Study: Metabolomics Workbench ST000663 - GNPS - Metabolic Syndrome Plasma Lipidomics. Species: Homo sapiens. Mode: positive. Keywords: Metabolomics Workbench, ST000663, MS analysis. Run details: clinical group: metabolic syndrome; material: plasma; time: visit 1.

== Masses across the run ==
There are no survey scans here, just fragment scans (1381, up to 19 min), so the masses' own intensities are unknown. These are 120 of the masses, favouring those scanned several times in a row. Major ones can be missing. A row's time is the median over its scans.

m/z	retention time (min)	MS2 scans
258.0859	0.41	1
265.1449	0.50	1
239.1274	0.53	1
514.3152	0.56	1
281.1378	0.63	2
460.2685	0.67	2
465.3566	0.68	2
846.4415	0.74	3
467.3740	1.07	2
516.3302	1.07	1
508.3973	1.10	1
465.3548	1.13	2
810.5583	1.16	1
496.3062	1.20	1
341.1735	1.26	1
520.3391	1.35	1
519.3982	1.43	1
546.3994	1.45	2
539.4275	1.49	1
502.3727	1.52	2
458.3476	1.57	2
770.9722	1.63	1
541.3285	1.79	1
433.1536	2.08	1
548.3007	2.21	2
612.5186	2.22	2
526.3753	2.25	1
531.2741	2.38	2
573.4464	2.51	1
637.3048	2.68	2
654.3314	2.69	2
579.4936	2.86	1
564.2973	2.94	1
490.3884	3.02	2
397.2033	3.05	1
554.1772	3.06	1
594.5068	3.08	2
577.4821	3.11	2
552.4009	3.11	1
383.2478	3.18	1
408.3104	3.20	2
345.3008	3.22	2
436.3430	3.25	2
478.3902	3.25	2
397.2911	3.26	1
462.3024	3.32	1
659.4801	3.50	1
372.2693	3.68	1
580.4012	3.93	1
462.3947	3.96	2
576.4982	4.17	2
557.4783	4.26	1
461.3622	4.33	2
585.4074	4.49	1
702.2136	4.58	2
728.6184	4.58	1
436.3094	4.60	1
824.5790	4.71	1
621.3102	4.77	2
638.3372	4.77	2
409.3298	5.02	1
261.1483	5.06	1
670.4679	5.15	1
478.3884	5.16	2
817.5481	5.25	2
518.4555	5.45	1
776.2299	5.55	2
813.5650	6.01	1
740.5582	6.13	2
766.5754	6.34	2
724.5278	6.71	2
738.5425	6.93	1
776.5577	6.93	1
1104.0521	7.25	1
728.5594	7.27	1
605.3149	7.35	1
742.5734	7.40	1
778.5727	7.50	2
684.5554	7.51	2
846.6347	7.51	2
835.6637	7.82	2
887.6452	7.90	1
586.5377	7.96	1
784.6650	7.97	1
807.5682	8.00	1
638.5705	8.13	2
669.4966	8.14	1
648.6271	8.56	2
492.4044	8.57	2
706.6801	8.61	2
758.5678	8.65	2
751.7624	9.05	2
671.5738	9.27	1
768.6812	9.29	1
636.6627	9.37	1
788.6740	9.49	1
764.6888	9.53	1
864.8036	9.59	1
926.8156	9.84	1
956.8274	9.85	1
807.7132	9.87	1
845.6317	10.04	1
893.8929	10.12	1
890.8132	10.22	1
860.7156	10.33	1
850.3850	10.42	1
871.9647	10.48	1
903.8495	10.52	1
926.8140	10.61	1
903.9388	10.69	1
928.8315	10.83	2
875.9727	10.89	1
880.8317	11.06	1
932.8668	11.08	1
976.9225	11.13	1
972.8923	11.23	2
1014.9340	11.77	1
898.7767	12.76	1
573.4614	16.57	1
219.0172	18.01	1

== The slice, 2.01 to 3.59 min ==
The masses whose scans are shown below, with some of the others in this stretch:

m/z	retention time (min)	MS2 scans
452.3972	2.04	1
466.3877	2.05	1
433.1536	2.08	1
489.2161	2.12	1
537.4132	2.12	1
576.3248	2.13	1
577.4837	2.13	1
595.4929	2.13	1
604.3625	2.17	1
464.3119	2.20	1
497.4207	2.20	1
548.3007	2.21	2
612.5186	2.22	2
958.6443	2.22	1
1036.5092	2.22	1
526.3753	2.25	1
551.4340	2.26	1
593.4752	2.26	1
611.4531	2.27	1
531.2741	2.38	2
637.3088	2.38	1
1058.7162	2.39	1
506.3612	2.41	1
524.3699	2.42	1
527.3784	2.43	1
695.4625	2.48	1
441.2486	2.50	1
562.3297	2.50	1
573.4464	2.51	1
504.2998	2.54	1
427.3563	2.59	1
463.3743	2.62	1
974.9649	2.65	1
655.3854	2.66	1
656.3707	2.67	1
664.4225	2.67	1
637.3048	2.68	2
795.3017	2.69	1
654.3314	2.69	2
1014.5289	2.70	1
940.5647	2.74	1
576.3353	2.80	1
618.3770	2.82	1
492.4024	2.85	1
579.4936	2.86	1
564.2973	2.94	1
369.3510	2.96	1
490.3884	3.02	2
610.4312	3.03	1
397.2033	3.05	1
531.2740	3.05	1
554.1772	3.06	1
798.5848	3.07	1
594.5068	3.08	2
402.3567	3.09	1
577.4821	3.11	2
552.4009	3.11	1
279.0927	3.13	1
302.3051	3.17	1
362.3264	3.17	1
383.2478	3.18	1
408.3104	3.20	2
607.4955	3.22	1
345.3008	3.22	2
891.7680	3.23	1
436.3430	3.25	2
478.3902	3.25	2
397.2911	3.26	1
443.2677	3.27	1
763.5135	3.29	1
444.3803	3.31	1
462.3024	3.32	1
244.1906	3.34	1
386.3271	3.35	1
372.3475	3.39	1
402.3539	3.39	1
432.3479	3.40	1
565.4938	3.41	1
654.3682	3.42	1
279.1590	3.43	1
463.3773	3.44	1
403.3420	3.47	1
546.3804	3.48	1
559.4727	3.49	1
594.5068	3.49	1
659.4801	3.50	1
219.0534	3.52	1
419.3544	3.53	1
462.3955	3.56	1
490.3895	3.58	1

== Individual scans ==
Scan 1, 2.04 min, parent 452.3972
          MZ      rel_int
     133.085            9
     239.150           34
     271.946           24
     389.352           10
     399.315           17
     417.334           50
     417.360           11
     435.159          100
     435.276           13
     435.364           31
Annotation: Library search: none. No formula scored well. Precursor loses H2O + NH3 to 417.360.

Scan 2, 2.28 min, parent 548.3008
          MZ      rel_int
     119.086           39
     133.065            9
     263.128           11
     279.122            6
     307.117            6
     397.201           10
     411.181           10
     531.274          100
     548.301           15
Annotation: C33H42NO6+; most likely C33H38O6 as [M+NH4]+. No structure assigned.
Annotated peaks: 548.301: C33H42NO6+ precursor | 531.274: C33H39O6+ loss of NH3 | 411.181: C24H27O6+ loss of C9H15N | 397.201: C24H29O5+ loss of C9H13NO | 307.117: C16H19O6+ | 279.122: C15H19O5+ | 263.128: C15H19O4+ | 133.065: C9H9O+ | 119.086: C9H11+

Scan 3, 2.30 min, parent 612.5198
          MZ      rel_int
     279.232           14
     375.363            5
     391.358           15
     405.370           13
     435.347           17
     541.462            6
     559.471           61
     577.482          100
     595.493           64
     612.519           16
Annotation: C36H70NO6+; most likely C36H66O6 as [M+NH4]+. No structure assigned.
Annotated peaks: 612.519: C36H70NO6+ precursor | 595.493: C36H67O6+ loss of NH3 | 577.482: C36H65O5+ loss of H2O + NH3 | 559.471: C36H63O4+ loss of 2 H2O + NH3 | 541.462: C36H61O3+ | 405.370: C27H49O2+ | 391.358: C26H47O2+ | 375.363: C26H47O+ | 279.232: C18H31O2+

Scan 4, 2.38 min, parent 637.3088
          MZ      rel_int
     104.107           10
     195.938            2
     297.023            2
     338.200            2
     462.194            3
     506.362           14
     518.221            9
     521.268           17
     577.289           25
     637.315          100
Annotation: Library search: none. No formula scored well. Precursor loses C2H4O2 to 577.289. Fragments with one fitting formula: 104.107 C5H14NO+. Often a marker: 104.107 (choline); isomers are possible.

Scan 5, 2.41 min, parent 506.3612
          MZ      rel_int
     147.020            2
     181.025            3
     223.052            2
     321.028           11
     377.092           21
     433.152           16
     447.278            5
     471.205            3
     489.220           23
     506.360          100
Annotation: Tentative composition C26H53NO6P+.

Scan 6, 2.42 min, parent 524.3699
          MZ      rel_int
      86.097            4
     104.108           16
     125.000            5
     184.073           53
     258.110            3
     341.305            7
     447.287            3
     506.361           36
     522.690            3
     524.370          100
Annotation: Fragments are those of a lysophosphatidylcholine. Mass fits LPC 18:0, C26H54NO7P, as [M+H]+.
Annotated peaks: 524.370: C26H55NO7P+ precursor | 506.361: C26H53NO6P+ loss of H2O | 447.287: C23H44O6P+ | 341.305: C21H41O3+ loss of C5H14NO4P | 258.110: C8H21NO6P+ | 184.073: C5H15NO4P+ | 125.000: C2H6O4P+ | 104.108: C5H14NO+ | 86.097: C5H12N+

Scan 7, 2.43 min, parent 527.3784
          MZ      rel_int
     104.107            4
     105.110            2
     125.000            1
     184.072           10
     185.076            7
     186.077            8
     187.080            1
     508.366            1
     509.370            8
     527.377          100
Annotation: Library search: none. Candidate ion formulas, none certain: C25H56N2O7P+, score 0.15. Precursor loses H2O to 509.370. Fragments with one fitting formula: 104.107 C5H14NO+. Often a marker: 104.107 (choline); isomers are possible.

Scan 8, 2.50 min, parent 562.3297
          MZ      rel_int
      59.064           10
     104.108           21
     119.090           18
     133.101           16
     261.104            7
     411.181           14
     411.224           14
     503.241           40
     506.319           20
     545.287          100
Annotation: Comes out with scan 6, and together they fit one molecule, C26H54NO7P, as [M+H]+ there and [M+K]+ here. From this scan alone: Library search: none. No formula scored well. Fragments with one fitting formula: 133.101 C10H13+, 104.108 C5H14NO+. Often a marker: 104.108 (choline); isomers are possible.

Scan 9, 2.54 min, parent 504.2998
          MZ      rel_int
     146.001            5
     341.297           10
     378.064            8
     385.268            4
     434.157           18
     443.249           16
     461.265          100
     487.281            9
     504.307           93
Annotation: Probably LPE 18:0, C23H48NO7P, as [M+Na]+.
Annotated peaks: 504.307: C23H48NNaO7P+ precursor | 487.281: C23H45NaO7P+ loss of NH3 | 461.265: C21H43NaO7P+ loss of C2H5N | 385.268: C18H42O6P+ loss of C5H6NNaO | 146.001: C4H5NO3P+

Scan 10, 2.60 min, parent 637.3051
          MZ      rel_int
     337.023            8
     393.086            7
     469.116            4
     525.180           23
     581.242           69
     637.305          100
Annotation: Tentative composition C33H51O8P2+. This ion alone may not settle the call.
Annotated peaks: 637.305: C33H51O8P2+ precursor | 581.242: C29H43O8P2+ loss of C4H8 | 525.180: C25H35O8P2+ loss of C8H16 | 469.116: C21H27O8P2+ loss of C12H24 | 393.086: C15H23O8P2+ | 337.023: C11H15O8P2+

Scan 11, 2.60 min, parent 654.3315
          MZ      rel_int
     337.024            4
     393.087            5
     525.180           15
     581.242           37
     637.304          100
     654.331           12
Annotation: Tentatively CC(C)(C)c1ccc(OP2(=O)OCC3(CO2)COP(=O)(Oc2ccc(C(C)(C)C)cc2C(C)(C)C)OC3)c(C(C)(C)C)c1 (C33H50O8P2, [M+NH4]+).
Possible structures for C33H50O8P2 [M+NH4]+ (probability): CC(C)(C)c1ccc(OP2(=O)OCC3(CO2)COP(=O)(Oc2ccc(C(C)(C)C)cc2C(C)(C)C)OC3)c(C(C)(C)C)c1 0.63 | not listed 0.37
Annotated peaks: 654.331: C33H54NO8P2+ precursor | 637.304: C33H51O8P2+ loss of NH3 | 581.242: C29H43O8P2+ loss of C4H11N | 525.180: C25H35O8P2+ loss of C8H19N | 393.087: C15H23O8P2+

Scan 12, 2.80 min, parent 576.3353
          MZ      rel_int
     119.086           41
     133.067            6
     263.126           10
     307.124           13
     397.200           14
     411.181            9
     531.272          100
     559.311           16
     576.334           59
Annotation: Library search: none. No formula scored well. Precursor loses NH3 to 559.311. Fragments with one fitting formula: 119.086 C9H11+.

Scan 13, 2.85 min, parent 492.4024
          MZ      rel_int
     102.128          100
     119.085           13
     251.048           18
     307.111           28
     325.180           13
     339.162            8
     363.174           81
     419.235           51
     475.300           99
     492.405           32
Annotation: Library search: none. No formula scored well. Fragments with one fitting formula: 119.085 C9H11+, 102.128 C6H16N+.

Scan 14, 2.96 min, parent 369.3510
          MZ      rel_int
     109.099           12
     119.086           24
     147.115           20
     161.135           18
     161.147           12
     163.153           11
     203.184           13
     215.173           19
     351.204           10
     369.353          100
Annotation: Tentative composition C27H45+.

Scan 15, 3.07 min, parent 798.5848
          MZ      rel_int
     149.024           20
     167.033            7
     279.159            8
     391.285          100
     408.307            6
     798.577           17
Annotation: C48H80NO8+; most likely C24H38O4 as [2M+NH4]+. No structure assigned. Likely class: Benzene and substituted derivatives. This ion alone may not settle the call.
Annotated peaks: 391.285: C24H39O4+ | 279.159: C16H23O4+ | 167.033: C8H7O4+ | 149.024: C8H5O3+

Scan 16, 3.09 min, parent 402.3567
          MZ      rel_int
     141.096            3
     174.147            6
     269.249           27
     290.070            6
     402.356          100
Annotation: Tentative composition C23H48NO4+.
Annotated peaks: 402.356: C23H48NO4+ precursor | 269.249: C17H33O2+ loss of C6H15NO2

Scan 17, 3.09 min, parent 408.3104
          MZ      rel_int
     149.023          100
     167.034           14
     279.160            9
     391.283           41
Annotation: C24H42NO4+; most likely C24H38O4 as [M+NH4]+. No structure assigned. Likely class: Benzene and substituted derivatives.
Annotated peaks: 391.283: C24H39O4+ loss of NH3 | 279.160: C16H23O4+ loss of C8H19N | 167.034: C8H7O4+ | 149.023: C8H5O3+

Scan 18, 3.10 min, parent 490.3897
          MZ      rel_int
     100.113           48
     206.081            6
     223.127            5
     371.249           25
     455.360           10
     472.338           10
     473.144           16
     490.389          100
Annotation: Tentative composition C30H52NO4+.

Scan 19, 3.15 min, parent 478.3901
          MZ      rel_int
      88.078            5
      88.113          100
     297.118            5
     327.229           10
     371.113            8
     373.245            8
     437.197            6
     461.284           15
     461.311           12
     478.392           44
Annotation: Tentative composition C29H52NO4+. A better scan would help confirm this.
Annotated peaks: 478.392: C29H52NO4+ precursor | 88.113: C5H14N+

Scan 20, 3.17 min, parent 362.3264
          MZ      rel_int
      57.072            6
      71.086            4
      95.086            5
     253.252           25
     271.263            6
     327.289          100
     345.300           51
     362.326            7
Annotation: Probably MG 17:0, C20H40O4, as [M+NH4]+.
Annotated peaks: 362.326: C20H44NO4+ precursor | 345.300: C20H41O4+ loss of NH3 | 327.289: C20H39O3+ loss of H2O + NH3 | 271.263: C17H35O2+ loss of C3H9NO2 | 253.252: C17H33O+ | 95.086: C7H11+ | 71.086: C5H11+

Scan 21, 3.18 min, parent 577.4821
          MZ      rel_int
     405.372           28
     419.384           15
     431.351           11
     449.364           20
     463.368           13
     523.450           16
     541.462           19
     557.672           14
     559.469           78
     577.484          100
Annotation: Tentative composition C36H65O5+.
Annotated peaks: 577.484: C36H65O5+ precursor | 559.469: C36H63O4+ loss of H2O | 541.462: C36H61O3+ loss of 2 H2O | 523.450: C36H59O2+ loss of 3 H2O | 449.364: C28H49O4+ loss of C8H16O | 431.351: C28H47O3+ loss of C8H18O2 | 405.372: C27H49O2+ loss of C9H16O3

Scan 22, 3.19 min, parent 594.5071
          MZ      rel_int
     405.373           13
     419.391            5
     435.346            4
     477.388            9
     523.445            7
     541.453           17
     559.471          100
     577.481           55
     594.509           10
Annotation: C36H68NO5+; most likely C36H64O5 as [M+NH4]+. No structure assigned.
Annotated peaks: 594.509: C36H68NO5+ precursor | 577.481: C36H65O5+ loss of NH3 | 559.471: C36H63O4+ loss of H2O + NH3 | 435.346: C27H47O4+ loss of C9H21NO | 419.391: C28H51O2+ loss of C8H17NO3 | 405.373: C27H49O2+ loss of C9H19NO3

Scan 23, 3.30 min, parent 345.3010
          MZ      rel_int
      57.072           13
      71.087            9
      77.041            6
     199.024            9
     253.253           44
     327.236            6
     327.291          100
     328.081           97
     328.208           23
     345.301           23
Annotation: Comes out with scan 20, and together they fit one molecule, C20H40O4, as [M+NH4]+ there and [M+H]+ here. Tentatively the lipid MG 17:0 (C20H40O4, [M+H]+). A better scan would help confirm this.
Annotated peaks: 345.301: C20H41O4+ precursor | 327.291: C20H39O3+ loss of H2O | 253.253: C17H33O+ loss of C3H8O3

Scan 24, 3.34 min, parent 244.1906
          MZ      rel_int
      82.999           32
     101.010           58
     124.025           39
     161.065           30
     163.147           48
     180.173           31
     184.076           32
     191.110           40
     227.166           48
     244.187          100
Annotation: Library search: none. No formula scored well. Precursor loses NH3 to 227.166.

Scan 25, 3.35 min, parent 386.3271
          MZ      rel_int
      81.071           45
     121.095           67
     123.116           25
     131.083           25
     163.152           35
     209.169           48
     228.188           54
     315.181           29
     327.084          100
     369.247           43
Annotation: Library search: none. No formula scored well. Fragments with one fitting formula: 123.116 C9H15+, 81.071 C6H9+.

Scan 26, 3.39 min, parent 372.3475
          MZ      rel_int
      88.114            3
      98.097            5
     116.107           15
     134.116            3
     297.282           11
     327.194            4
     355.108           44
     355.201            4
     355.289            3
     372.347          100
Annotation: Tentative composition C22H46NO3+. A better scan would help confirm this.

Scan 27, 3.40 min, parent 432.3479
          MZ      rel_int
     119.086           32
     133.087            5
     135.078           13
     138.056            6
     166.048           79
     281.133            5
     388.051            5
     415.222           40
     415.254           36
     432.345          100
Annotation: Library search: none. No formula scored well. Fragments with one fitting formula: 138.056 C7H8NO2+, 133.087 C6H13O3+, 119.086 C9H11+.

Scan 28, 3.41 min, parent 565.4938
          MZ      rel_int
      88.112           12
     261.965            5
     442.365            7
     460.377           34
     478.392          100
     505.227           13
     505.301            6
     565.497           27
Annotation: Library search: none. Candidate ion formulas, none certain: C34H65N2O4+, score 0.15. Fragments with one fitting formula: 88.112 C5H14N+.

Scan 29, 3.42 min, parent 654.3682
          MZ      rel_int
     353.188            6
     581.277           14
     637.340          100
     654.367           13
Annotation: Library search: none. Candidate ion formulas, none certain: C30H56NO14+, score 0.58. The first would be C30H52O14 as [M+NH4]+. Under C30H56NO14+: assigned ions: 637.340 C30H53O14+, 581.277 C26H45O14+, 353.188 C26H25O+. Precursor loses NH3 to 637.340.

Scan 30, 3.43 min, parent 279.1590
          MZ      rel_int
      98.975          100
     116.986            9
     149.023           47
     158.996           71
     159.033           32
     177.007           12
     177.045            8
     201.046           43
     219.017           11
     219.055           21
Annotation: Likely calcium adduct ion: CaC10H27N2O4+.

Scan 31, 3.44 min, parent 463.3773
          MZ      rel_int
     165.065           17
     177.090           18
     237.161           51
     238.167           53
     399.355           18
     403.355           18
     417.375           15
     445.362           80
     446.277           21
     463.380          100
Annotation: Tentative composition C29H51O4+. A better scan would help confirm this.

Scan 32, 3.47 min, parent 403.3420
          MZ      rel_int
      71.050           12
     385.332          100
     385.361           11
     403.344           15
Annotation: Tentatively [3-hydroxy-2,2-bis(hydroxymethyl)propyl] octadecanoate, CCCCCCCCCCCCCCCCCC(=O)OCC(CO)(CO)CO or a related isomer (C23H46O5, [M+H]+). Likely class: Fatty Acyls.
Possible structures for C23H46O5 [M+H]+ (probability): [3-hydroxy-2,2-bis(hydroxymethyl)propyl] octadecanoate, CCCCCCCCCCCCCCCCCC(=O)OCC(CO)(CO)CO 0.22 | CC(CCC(C(=O)OCC(CO)(CO)CO)C(C)CC(C)(C)C)CC(C)(C)C 0.06 | not listed 0.72
Annotated peaks: 403.344: C23H47O5+ precursor | 385.332: C23H45O4+ loss of H2O | 71.050: C4H7O+

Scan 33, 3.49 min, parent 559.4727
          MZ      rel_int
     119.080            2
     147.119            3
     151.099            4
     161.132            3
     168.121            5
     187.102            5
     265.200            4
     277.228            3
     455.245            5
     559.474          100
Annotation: Tentative composition C36H63O4+. A better scan would help confirm this.

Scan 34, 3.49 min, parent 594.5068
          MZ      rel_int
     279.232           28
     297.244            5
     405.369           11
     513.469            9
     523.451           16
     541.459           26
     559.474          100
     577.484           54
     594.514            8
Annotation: C36H68NO5+; most likely C36H64O5 as [M+NH4]+. No structure assigned.
Annotated peaks: 594.514: C36H68NO5+ precursor | 577.484: C36H65O5+ loss of NH3 | 559.474: C36H63O4+ loss of H2O + NH3 | 541.459: C36H61O3+ loss of 2 H2O + NH3 | 523.451: C36H59O2+ | 513.469: C35H61O2+ | 297.244: C18H33O3+ | 279.232: C18H31O2+

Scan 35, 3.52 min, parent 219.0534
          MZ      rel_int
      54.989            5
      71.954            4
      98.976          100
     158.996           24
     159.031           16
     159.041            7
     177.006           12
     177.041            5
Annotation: Reads as metal adduct ion.

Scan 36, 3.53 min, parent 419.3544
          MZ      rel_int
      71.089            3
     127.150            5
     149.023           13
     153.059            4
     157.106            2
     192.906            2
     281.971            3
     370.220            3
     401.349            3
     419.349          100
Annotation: Tentative composition C27H47O3+. A better scan would help confirm this.

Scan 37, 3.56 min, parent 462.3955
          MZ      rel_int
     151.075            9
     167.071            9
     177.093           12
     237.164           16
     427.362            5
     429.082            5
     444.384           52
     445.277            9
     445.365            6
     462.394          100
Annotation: Tentative composition C29H52NO3+.
Annotated peaks: 462.394: C29H52NO3+ precursor | 445.365: C29H49O3+ loss of NH3 | 444.384: C29H50NO2+ loss of H2O | 237.164: C18H21+ | 167.071: C9H11O3+ | 151.075: C9H11O2+

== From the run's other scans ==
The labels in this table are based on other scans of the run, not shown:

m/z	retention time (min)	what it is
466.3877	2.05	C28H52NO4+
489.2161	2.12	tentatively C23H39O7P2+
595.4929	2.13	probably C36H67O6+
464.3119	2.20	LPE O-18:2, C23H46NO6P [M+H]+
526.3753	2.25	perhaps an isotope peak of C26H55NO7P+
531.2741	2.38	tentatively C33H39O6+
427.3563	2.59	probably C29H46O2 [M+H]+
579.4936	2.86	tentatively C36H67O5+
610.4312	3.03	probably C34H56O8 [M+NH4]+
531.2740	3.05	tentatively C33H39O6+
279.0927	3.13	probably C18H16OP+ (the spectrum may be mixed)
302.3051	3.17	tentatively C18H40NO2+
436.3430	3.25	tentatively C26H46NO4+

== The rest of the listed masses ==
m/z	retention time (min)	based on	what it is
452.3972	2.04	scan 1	not assigned
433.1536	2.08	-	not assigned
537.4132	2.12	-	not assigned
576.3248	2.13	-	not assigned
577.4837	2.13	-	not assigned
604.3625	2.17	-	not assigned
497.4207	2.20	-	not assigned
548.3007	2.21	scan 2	probably C33H38O6 [M+NH4]+
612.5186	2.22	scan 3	probably C36H66O6 [M+NH4]+
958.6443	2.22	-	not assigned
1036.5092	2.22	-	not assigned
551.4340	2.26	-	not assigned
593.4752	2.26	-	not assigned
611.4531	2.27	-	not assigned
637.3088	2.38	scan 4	not assigned
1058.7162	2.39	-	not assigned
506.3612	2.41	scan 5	tentatively C26H53NO6P+
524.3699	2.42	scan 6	LPC 18:0, C26H54NO7P [M+H]+
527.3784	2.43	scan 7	not assigned
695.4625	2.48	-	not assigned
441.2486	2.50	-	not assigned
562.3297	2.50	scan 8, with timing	probably [M+K]+ of the molecule that gives 524.3699 (LPC 18:0)
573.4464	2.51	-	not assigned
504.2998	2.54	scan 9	likely LPE 18:0, C23H48NO7P [M+Na]+
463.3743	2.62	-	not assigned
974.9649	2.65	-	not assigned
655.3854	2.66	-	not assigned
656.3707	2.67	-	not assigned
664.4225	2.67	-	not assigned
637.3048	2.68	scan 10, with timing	probably [M+H]+ of the molecule that gives 654.3314 (C33H50O8P2), usually a lab contaminant
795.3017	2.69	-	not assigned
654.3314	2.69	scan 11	tentatively CC(C)(C)c1ccc(OP2(=O)OCC3(CO2)COP(=O)(Oc2ccc(C(C)(C)C)cc2C(C)(C)C)OC3)c(C(C)(C)C)c1, C33H50O8P2 [M+NH4]+, usually a lab contaminant
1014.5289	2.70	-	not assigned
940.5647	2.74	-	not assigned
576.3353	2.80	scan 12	not assigned
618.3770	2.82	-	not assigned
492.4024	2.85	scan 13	not assigned
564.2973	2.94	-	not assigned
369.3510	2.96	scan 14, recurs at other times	tentatively C27H45+ (perhaps background, or a peak's tail)
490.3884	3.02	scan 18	tentatively C30H52NO4+
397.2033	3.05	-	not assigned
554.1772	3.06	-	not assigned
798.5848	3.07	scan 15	probably C24H38O4 [2M+NH4]+
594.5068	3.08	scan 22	probably C36H64O5 [M+NH4]+
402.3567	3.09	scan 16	tentatively C23H48NO4+
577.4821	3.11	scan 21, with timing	probably [M+H]+ of the molecule that gives 594.5068 (C36H64O5)
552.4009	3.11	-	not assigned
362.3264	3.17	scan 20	likely MG 17:0, C20H40O4 [M+NH4]+
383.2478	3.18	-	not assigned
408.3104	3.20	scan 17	probably C24H38O4 [M+NH4]+
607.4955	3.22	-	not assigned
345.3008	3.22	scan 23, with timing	probably [M+H]+ of the molecule that gives 362.3264 (likely MG 17:0)
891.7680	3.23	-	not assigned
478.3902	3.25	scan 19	tentatively C29H52NO4+
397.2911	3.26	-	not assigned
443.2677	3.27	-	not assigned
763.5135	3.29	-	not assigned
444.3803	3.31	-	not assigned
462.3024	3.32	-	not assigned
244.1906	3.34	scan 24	not assigned
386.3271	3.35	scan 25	not assigned
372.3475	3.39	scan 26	tentatively C22H46NO3+
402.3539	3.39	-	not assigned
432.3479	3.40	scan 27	not assigned
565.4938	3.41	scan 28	not assigned
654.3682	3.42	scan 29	not assigned
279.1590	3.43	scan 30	probably a calcium adduct ion
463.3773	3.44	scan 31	tentatively C29H51O4+
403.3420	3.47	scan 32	tentatively [3-hydroxy-2,2-bis(hydroxymethyl)propyl] octadecanoate or an isomer, C23H46O5 [M+H]+, usually a lab contaminant
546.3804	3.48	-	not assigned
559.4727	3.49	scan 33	tentatively C36H63O4+
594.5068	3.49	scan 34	probably C36H64O5 [M+NH4]+
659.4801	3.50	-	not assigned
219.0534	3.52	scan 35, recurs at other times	probably a metal adduct ion (perhaps background, or a peak's tail)
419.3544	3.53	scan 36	tentatively C27H47O3+
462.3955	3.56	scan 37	tentatively C29H52NO3+
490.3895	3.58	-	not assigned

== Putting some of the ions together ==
- At 2.42 min, 2 masses probably come from one molecule, LPC 18:0 (C26H54NO7P): 524.3699 [M+H]+ and 562.3297 [M+K]+.
- At 2.69 min, 2 masses probably come from one molecule, tentatively CC(C)(C)c1ccc(OP2(=O)OCC3(CO2)COP(=O)(Oc2ccc(C(C)(C)C)cc2C(C)(C)C)OC3)c(C(C)(C)C)c1 (C33H50O8P2), usually a lab contaminant: 654.3314 [M+NH4]+ and 637.3048 [M+H]+.
- At 3.08 min, 2 masses probably come from one molecule, C36H64O5: 594.5068 [M+NH4]+ and 577.4821 [M+H]+.
- At 3.17 min, 2 masses probably come from one molecule, likely MG 17:0 (C20H40O4): 362.3264 [M+NH4]+ and 345.3008 [M+H]+.